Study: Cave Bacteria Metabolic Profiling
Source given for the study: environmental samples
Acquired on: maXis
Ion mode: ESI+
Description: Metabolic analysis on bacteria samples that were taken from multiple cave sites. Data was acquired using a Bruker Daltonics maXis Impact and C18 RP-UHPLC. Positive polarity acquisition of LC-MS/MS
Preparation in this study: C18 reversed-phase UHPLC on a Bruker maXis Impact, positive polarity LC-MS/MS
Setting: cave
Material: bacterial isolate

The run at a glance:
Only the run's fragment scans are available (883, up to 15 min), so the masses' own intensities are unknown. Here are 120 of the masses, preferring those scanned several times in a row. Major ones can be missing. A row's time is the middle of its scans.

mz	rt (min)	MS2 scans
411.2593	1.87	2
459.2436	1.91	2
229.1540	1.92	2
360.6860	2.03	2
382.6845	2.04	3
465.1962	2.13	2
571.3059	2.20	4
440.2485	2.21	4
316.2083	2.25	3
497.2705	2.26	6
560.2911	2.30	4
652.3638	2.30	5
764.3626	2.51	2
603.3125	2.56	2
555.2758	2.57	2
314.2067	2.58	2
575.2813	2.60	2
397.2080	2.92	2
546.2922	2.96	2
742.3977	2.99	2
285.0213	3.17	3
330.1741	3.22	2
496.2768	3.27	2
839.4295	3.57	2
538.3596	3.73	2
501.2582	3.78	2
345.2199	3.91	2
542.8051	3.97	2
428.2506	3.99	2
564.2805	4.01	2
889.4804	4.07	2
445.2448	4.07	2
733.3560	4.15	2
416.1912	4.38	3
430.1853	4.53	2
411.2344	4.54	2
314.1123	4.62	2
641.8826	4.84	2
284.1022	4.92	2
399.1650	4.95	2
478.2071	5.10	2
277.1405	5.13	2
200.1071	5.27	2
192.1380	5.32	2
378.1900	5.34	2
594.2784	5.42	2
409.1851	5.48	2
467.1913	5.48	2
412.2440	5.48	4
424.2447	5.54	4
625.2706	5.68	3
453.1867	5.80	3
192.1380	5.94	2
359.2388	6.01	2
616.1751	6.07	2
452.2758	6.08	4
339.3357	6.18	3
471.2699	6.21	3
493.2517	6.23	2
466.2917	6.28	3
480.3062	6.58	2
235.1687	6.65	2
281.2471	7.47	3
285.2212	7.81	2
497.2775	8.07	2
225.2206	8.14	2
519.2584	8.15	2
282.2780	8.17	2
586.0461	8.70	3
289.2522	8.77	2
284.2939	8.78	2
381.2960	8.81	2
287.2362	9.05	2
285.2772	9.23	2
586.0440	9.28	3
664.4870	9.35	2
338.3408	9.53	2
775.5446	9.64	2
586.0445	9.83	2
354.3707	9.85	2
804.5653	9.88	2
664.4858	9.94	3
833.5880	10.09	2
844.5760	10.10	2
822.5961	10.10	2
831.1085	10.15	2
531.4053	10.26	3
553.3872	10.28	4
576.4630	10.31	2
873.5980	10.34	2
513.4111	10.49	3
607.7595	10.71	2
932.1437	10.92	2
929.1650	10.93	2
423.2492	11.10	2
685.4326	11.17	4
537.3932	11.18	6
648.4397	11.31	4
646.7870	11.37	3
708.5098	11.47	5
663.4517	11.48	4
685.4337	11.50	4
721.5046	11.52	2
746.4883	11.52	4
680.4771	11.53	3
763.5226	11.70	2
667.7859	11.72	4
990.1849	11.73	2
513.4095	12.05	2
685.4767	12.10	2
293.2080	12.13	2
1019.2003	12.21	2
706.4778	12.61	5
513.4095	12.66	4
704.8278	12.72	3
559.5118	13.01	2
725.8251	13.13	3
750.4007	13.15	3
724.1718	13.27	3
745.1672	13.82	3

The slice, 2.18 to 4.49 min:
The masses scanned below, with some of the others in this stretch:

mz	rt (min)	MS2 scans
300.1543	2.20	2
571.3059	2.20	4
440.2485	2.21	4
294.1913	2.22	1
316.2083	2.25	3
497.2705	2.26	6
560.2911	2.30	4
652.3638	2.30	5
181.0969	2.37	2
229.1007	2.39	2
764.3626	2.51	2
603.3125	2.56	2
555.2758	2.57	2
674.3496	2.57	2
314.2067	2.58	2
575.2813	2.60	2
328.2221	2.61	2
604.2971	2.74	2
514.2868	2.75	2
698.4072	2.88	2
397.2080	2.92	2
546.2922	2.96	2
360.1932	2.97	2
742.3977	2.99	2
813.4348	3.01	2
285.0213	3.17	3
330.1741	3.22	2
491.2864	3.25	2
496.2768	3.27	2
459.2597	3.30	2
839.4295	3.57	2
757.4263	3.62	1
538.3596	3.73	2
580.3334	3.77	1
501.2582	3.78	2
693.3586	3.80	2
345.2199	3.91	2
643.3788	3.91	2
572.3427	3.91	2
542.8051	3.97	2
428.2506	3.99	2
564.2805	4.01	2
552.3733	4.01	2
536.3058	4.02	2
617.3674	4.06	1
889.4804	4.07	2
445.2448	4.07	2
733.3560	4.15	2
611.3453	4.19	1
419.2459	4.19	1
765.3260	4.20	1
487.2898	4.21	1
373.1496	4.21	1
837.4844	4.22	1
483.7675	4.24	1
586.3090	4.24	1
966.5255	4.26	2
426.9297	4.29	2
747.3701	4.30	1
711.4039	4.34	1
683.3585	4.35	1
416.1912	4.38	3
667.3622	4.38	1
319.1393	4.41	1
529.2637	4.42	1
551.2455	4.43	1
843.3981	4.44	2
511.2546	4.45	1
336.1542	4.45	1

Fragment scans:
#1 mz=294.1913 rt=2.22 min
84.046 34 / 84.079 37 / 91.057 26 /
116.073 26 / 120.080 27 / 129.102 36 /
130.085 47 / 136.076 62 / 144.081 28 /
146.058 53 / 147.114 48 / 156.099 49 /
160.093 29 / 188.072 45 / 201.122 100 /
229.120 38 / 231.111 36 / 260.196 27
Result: Small ions: 116.073 C5H10NO2+, 84.046 C4H6NO+. Commonly read as 84.046 (glutamate or glutamine fragment), though other structures fit.

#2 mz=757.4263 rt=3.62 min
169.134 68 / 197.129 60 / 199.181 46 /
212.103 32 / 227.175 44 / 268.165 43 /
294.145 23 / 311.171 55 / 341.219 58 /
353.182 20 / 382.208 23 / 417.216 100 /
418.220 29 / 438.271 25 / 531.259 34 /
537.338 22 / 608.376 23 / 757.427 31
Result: No annotation.

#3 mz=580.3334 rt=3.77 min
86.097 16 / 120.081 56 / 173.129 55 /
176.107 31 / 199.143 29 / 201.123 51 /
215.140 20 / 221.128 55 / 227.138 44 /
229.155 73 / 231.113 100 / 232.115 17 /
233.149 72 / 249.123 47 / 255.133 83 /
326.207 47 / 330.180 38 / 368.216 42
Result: Small ions: 86.097 C5H12N+. Commonly read as 86.097 (leucine or isoleucine immonium), though other structures fit.

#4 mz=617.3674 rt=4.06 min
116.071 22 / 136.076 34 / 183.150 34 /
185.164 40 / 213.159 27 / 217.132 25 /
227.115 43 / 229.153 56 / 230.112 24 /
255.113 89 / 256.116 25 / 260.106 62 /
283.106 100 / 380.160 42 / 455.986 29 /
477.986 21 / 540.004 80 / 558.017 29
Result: Ion C28H53N6O7S+, likely [M+H]+ of C28H52N6O7S; structure open. Class: Carboxylic acids and derivatives. This scan alone may not settle the call.
Peaks:
116.071 C5H10NO2+
136.076 C8H10NO+
183.150 C10H19N2O+
185.164 C10H21N2O+
213.159 C11H21N2O2+
229.153 C11H21N2O3+
230.112 C9H16N3O4+
380.160 C13H26N5O6S+

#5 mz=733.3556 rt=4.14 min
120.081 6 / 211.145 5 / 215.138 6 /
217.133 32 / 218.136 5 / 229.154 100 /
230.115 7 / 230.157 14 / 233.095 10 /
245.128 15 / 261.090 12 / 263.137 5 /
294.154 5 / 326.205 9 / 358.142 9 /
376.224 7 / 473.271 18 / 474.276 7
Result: Ion C38H49N6O9+, likely [M+H]+ of C38H48N6O9; structure open. This scan alone may not settle the call.
Peaks:
120.081 C8H10N+
211.145 C11H19N2O2+
217.133 C13H17N2O+
229.154 C11H21N2O3+
233.095 C17H13O+
245.128 C14H17N2O2+

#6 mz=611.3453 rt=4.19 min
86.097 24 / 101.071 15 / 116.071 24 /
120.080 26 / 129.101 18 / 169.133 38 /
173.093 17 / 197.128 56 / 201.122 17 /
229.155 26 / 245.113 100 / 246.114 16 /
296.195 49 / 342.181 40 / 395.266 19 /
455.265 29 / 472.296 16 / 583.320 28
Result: Small ions: 116.071 C5H10NO2+, 101.071 C4H9N2O+, 86.097 C5H12N+. Commonly read as 86.097 (leucine or isoleucine immonium), though other structures fit.

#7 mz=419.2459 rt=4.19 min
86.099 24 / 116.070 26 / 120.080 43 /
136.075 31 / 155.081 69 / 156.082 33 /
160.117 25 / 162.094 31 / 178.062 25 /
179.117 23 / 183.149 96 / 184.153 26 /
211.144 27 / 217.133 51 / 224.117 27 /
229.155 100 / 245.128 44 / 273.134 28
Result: Small ions: 116.070 C5H10NO2+.

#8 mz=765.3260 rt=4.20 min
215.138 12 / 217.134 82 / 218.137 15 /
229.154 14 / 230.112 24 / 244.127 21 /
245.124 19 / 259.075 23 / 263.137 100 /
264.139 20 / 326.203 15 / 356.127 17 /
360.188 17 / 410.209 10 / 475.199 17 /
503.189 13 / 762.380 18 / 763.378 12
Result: Unassigned.

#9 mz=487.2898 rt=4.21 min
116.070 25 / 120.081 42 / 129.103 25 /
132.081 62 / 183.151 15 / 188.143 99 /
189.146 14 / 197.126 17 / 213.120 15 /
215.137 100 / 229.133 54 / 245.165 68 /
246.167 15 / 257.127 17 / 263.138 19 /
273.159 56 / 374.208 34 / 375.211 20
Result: Ion C26H39N4O5+, likely [M+H]+ of C26H38N4O5; structure open.
Peaks:
116.070 C5H10NO2+
120.081 C8H10N+
129.103 C6H13N2O+
132.081 C9H10N+
183.151 C10H19N2O+
188.143 C13H18N+
197.126 C5H17N4O4+
213.120 C5H17N4O5+
215.137 C10H19N2O3+
229.133 C14H17N2O+
245.165 C15H21N2O+
273.159 C16H21N2O2+
375.211 C24H27N2O2+

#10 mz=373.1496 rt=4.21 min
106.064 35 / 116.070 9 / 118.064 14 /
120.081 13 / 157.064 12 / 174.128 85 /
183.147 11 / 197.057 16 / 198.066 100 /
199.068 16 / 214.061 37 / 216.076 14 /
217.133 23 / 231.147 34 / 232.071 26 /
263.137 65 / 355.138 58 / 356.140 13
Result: Best ion formula, uncertain: C18H21N4O5+.
Peaks:
106.064 C7H8N+
116.070 C5H10NO2+
118.064 C8H8N+
120.081 C8H10N+
157.064 C11H9O+
174.128 C12H16N+
197.057 C8H9N2O4+
198.066 C11H8N3O+
214.061 C11H8N3O2+
216.076 C11H10N3O2+
217.133 C13H17N2O+
232.071 C11H10N3O3+
355.138 C18H19N4O4+ loss of H2O

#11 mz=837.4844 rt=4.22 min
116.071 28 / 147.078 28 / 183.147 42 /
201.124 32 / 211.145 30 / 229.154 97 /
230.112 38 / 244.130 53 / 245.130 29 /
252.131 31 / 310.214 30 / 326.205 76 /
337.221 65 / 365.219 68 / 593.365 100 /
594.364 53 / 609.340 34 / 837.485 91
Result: Small ions: 116.071 C5H10NO2+.

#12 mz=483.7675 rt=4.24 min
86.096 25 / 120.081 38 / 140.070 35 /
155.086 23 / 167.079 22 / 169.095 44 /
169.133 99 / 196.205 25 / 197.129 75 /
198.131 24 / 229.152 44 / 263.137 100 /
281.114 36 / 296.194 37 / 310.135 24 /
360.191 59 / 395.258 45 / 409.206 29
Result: Small ions: 86.096 C5H12N+. Commonly read as 86.096 (leucine or isoleucine immonium), though other structures fit.

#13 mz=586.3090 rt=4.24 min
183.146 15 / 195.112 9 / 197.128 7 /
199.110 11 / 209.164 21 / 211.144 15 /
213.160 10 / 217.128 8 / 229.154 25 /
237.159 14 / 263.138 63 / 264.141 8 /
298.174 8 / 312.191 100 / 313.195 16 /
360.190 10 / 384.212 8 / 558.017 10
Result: Ion C26H44N5O10+, likely [M+H]+ of C26H43N5O10; structure open.
Peaks:
195.112 C10H15N2O2+
197.128 C10H17N2O2+
209.164 C12H21N2O+
211.144 C11H19N2O2+
213.160 C11H21N2O2+
217.128 C8H17N4O3+
229.154 C11H21N2O3+
237.159 C13H21N2O2+

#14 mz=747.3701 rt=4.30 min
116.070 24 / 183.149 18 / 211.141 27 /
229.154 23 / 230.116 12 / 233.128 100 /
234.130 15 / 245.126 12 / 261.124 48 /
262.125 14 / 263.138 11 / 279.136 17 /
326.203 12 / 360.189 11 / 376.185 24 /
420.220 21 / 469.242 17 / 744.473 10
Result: Ion C39H51N6O9+, likely [M+H]+ of C39H50N6O9; structure open. This scan alone may not settle the call.
Peaks:
116.070 C5H10NO2+
183.149 C10H19N2O+
211.141 C6H19N4O4+
229.154 C11H21N2O3+
233.128 C13H17N2O2+
245.126 C9H17N4O4+
261.124 C14H17N2O3+
326.203 C11H28N5O6+

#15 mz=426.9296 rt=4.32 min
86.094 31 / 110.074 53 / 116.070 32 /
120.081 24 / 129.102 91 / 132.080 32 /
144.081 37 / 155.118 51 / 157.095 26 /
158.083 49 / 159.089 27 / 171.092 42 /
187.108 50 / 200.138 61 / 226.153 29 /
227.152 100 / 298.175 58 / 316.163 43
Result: Small ions: 144.081 C10H10N+, 116.070 C5H10NO2+.

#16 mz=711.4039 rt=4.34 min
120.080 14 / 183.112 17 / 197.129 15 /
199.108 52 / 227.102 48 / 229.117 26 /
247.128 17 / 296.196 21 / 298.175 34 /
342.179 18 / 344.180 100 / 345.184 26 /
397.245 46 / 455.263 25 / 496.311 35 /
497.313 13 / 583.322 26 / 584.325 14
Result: No confident match or formula.

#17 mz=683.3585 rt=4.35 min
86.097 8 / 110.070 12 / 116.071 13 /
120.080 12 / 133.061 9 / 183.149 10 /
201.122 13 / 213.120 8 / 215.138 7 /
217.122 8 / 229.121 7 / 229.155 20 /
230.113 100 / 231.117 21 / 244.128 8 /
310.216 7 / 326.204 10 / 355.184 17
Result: Small ions: 116.071 C5H10NO2+, 86.097 C5H12N+.

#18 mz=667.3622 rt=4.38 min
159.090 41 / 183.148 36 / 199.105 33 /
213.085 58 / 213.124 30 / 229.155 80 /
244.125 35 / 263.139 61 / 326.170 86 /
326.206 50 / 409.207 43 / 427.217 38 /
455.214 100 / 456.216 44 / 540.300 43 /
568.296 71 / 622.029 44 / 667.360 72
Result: Ion C31H51N6O10+, likely [M+H]+ of C31H50N6O10; structure open. This scan alone may not settle the call.
Peaks:
159.090 C10H11N2+
183.148 C10H19N2O+
199.105 C4H15N4O5+
213.124 C10H17N2O3+
229.155 C11H21N2O3+
244.125 C5H18N5O6+
263.139 C14H19N2O3+
540.300 C25H42N5O8+
568.296 C26H42N5O9+ loss of C5H9NO
667.360 C31H51N6O10+ (precursor)

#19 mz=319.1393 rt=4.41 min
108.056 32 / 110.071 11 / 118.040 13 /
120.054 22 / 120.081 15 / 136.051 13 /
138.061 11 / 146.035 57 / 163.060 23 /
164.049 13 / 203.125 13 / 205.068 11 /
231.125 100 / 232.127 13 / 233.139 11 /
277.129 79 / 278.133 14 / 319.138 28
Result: Ion C15H19N4O4+, likely [M+H]+ of C15H18N4O4; structure open.
Peaks:
108.056 C5H6N3+
110.071 C5H8N3+
118.040 C6H4N3+
120.054 C6H6N3+
120.081 C8H10N+
136.051 C6H6N3O+
146.035 C7H4N3O+
163.060 C7H7N4O+
231.125 C12H15N4O+ loss of C3H4O3
233.139 C12H17N4O+ loss of C3H2O3
277.129 C13H17N4O3+ loss of C2H2O
319.138 C15H19N4O4+ (precursor)

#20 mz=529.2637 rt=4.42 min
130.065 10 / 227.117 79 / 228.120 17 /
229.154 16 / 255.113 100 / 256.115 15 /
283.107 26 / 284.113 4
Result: Best ion formula, uncertain: C27H37N4O7+. Another ion of the same compound would help confirm this.
Peaks:
130.065 C9H8N+
227.117 C14H15N2O+
229.154 C11H21N2O3+
255.113 C15H15N2O2+

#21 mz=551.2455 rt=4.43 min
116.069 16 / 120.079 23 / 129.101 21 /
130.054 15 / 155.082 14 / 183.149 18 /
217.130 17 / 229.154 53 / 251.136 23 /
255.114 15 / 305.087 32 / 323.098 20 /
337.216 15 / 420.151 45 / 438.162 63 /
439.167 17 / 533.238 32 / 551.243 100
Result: Ion C27H36N4NaO7+, likely [M+Na]+ of C27H36N4O7; structure open. This scan alone may not settle the call.
Peaks:
129.101 C6H13N2O+
420.151 C21H23N3NaO5+
533.238 C27H34N4NaO6+ loss of H2O
551.243 C27H36N4NaO7+ (precursor)

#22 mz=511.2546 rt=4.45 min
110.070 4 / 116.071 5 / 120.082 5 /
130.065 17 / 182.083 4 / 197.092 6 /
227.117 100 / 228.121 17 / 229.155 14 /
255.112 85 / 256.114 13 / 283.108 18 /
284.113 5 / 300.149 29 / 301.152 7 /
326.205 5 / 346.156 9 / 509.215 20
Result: Ion C27H35N4O6+, likely [M+H]+ of C27H34N4O6; structure open. This scan alone may not settle the call.
Peaks:
110.070 C5H8N3+
116.071 C5H10NO2+
120.082 C8H10N+
130.065 C9H8N+
182.083 C9H12NO3+
197.092 C9H13N2O3+
227.117 C14H15N2O+
229.155 C11H21N2O3+
283.108 C16H15N2O3+
300.149 C20H18N3+
326.205 C16H28N3O4+

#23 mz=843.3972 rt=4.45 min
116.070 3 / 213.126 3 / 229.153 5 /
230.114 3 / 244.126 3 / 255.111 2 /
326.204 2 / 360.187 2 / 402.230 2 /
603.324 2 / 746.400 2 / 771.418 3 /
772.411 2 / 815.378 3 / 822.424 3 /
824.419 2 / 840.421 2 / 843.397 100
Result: Best ion formula, uncertain: C41H56N8NaO10+. Another ion of the same compound would help confirm this.
Peaks:
815.378 C39H52N8NaO10+ loss of C2H4
843.397 C41H56N8NaO10+ (precursor)

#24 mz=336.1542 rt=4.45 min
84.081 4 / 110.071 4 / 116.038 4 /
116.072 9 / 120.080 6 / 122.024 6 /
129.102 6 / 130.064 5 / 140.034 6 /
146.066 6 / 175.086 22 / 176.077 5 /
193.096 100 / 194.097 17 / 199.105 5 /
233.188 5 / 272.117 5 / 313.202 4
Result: Best ion formula, uncertain: C16H22N3O5+.
Peaks:
84.081 C5H10N+
110.071 C5H8N3+
116.072 C5H10NO2+
120.080 C8H10N+
122.024 C6H4NO2+
129.102 C6H13N2O+
130.064 C9H8N+
140.034 C6H6NO3+
175.086 C10H11N2O+
193.096 C10H13N2O2+
Possible structures for C16H21N3O5 [M+H]+ (probability):
28% Gly-Tyr-Pro, NCC(=O)NC(Cc1ccc(O)cc1)C(=O)N1CCCC1C(=O)O
72% other

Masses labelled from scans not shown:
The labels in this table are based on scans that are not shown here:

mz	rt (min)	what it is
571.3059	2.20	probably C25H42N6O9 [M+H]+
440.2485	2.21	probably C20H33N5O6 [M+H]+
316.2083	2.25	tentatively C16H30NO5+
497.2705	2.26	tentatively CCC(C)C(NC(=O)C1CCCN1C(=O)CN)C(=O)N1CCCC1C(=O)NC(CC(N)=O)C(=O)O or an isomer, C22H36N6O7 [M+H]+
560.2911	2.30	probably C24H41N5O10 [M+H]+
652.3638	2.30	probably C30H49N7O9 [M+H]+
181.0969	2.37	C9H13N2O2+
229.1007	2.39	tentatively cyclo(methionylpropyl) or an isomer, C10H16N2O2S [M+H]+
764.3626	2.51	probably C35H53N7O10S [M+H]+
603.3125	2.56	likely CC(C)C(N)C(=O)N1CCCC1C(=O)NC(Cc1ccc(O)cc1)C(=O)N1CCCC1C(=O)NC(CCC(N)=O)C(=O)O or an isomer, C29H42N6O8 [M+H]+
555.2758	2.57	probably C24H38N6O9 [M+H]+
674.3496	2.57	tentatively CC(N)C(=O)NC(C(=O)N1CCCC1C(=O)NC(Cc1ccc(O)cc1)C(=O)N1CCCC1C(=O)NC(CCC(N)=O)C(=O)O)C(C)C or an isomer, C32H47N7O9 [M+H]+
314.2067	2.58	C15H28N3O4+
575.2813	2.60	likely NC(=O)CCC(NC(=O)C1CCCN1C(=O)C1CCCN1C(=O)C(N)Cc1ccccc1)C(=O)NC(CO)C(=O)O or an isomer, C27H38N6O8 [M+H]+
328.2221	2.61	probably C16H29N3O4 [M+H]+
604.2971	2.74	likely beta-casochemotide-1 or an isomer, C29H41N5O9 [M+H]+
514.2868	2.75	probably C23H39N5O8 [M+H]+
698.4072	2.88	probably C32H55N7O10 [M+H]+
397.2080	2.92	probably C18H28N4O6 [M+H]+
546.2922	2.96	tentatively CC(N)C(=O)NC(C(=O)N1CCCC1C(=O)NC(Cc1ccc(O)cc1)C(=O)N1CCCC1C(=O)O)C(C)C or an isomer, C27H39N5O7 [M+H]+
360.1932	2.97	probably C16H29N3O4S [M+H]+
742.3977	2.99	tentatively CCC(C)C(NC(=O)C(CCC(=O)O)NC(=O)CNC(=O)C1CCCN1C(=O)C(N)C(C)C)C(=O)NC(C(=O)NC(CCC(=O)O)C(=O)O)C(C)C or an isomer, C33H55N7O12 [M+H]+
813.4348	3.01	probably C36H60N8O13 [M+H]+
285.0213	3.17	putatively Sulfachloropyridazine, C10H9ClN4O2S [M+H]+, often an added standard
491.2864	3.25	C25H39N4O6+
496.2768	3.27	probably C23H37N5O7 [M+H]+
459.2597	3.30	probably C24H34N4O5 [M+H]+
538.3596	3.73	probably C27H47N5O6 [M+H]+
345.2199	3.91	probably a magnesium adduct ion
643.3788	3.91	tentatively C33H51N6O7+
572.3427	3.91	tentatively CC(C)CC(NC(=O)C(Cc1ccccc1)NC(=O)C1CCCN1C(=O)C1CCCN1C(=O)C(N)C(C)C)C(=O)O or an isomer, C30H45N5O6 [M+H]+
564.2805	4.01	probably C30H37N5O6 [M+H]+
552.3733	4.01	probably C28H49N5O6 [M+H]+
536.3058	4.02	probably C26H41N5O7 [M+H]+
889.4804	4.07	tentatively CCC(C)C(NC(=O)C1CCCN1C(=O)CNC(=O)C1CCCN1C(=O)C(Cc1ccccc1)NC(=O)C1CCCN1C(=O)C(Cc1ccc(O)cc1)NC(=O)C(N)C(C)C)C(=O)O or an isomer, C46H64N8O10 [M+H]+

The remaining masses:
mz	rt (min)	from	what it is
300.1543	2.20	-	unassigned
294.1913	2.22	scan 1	unassigned
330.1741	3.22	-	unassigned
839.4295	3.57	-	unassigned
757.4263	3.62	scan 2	unassigned
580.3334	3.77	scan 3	unassigned
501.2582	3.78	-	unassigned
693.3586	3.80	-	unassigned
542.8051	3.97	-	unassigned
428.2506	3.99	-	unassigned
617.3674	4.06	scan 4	probably C28H52N6O7S [M+H]+
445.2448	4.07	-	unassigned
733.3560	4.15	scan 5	probably C38H48N6O9 [M+H]+
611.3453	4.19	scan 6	unassigned
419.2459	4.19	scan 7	unassigned
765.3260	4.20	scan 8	unassigned
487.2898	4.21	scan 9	probably C26H38N4O5 [M+H]+
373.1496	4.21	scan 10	tentatively C18H21N4O5+
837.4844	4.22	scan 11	unassigned
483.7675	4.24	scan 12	unassigned
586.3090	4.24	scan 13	probably C26H43N5O10 [M+H]+
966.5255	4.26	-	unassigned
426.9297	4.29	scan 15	unassigned
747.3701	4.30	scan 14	probably C39H50N6O9 [M+H]+
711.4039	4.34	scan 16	unassigned
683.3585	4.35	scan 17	unassigned
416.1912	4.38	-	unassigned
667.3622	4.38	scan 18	probably C31H50N6O10 [M+H]+
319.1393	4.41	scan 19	probably C15H18N4O4 [M+H]+
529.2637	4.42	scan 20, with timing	probably [M+H]+ of the molecule that gives 551.2455 (C27H36N4O7)
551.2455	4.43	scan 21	probably C27H36N4O7 [M+Na]+
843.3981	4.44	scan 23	tentatively C41H56N8NaO10+
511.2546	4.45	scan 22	probably C27H34N4O6 [M+H]+
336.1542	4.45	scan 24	tentatively C16H22N3O5+

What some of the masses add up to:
- At 4.43 min, 2 masses probably come from one molecule, C27H36N4O7: 551.2455 [M+Na]+ and 529.2637 [M+H]+.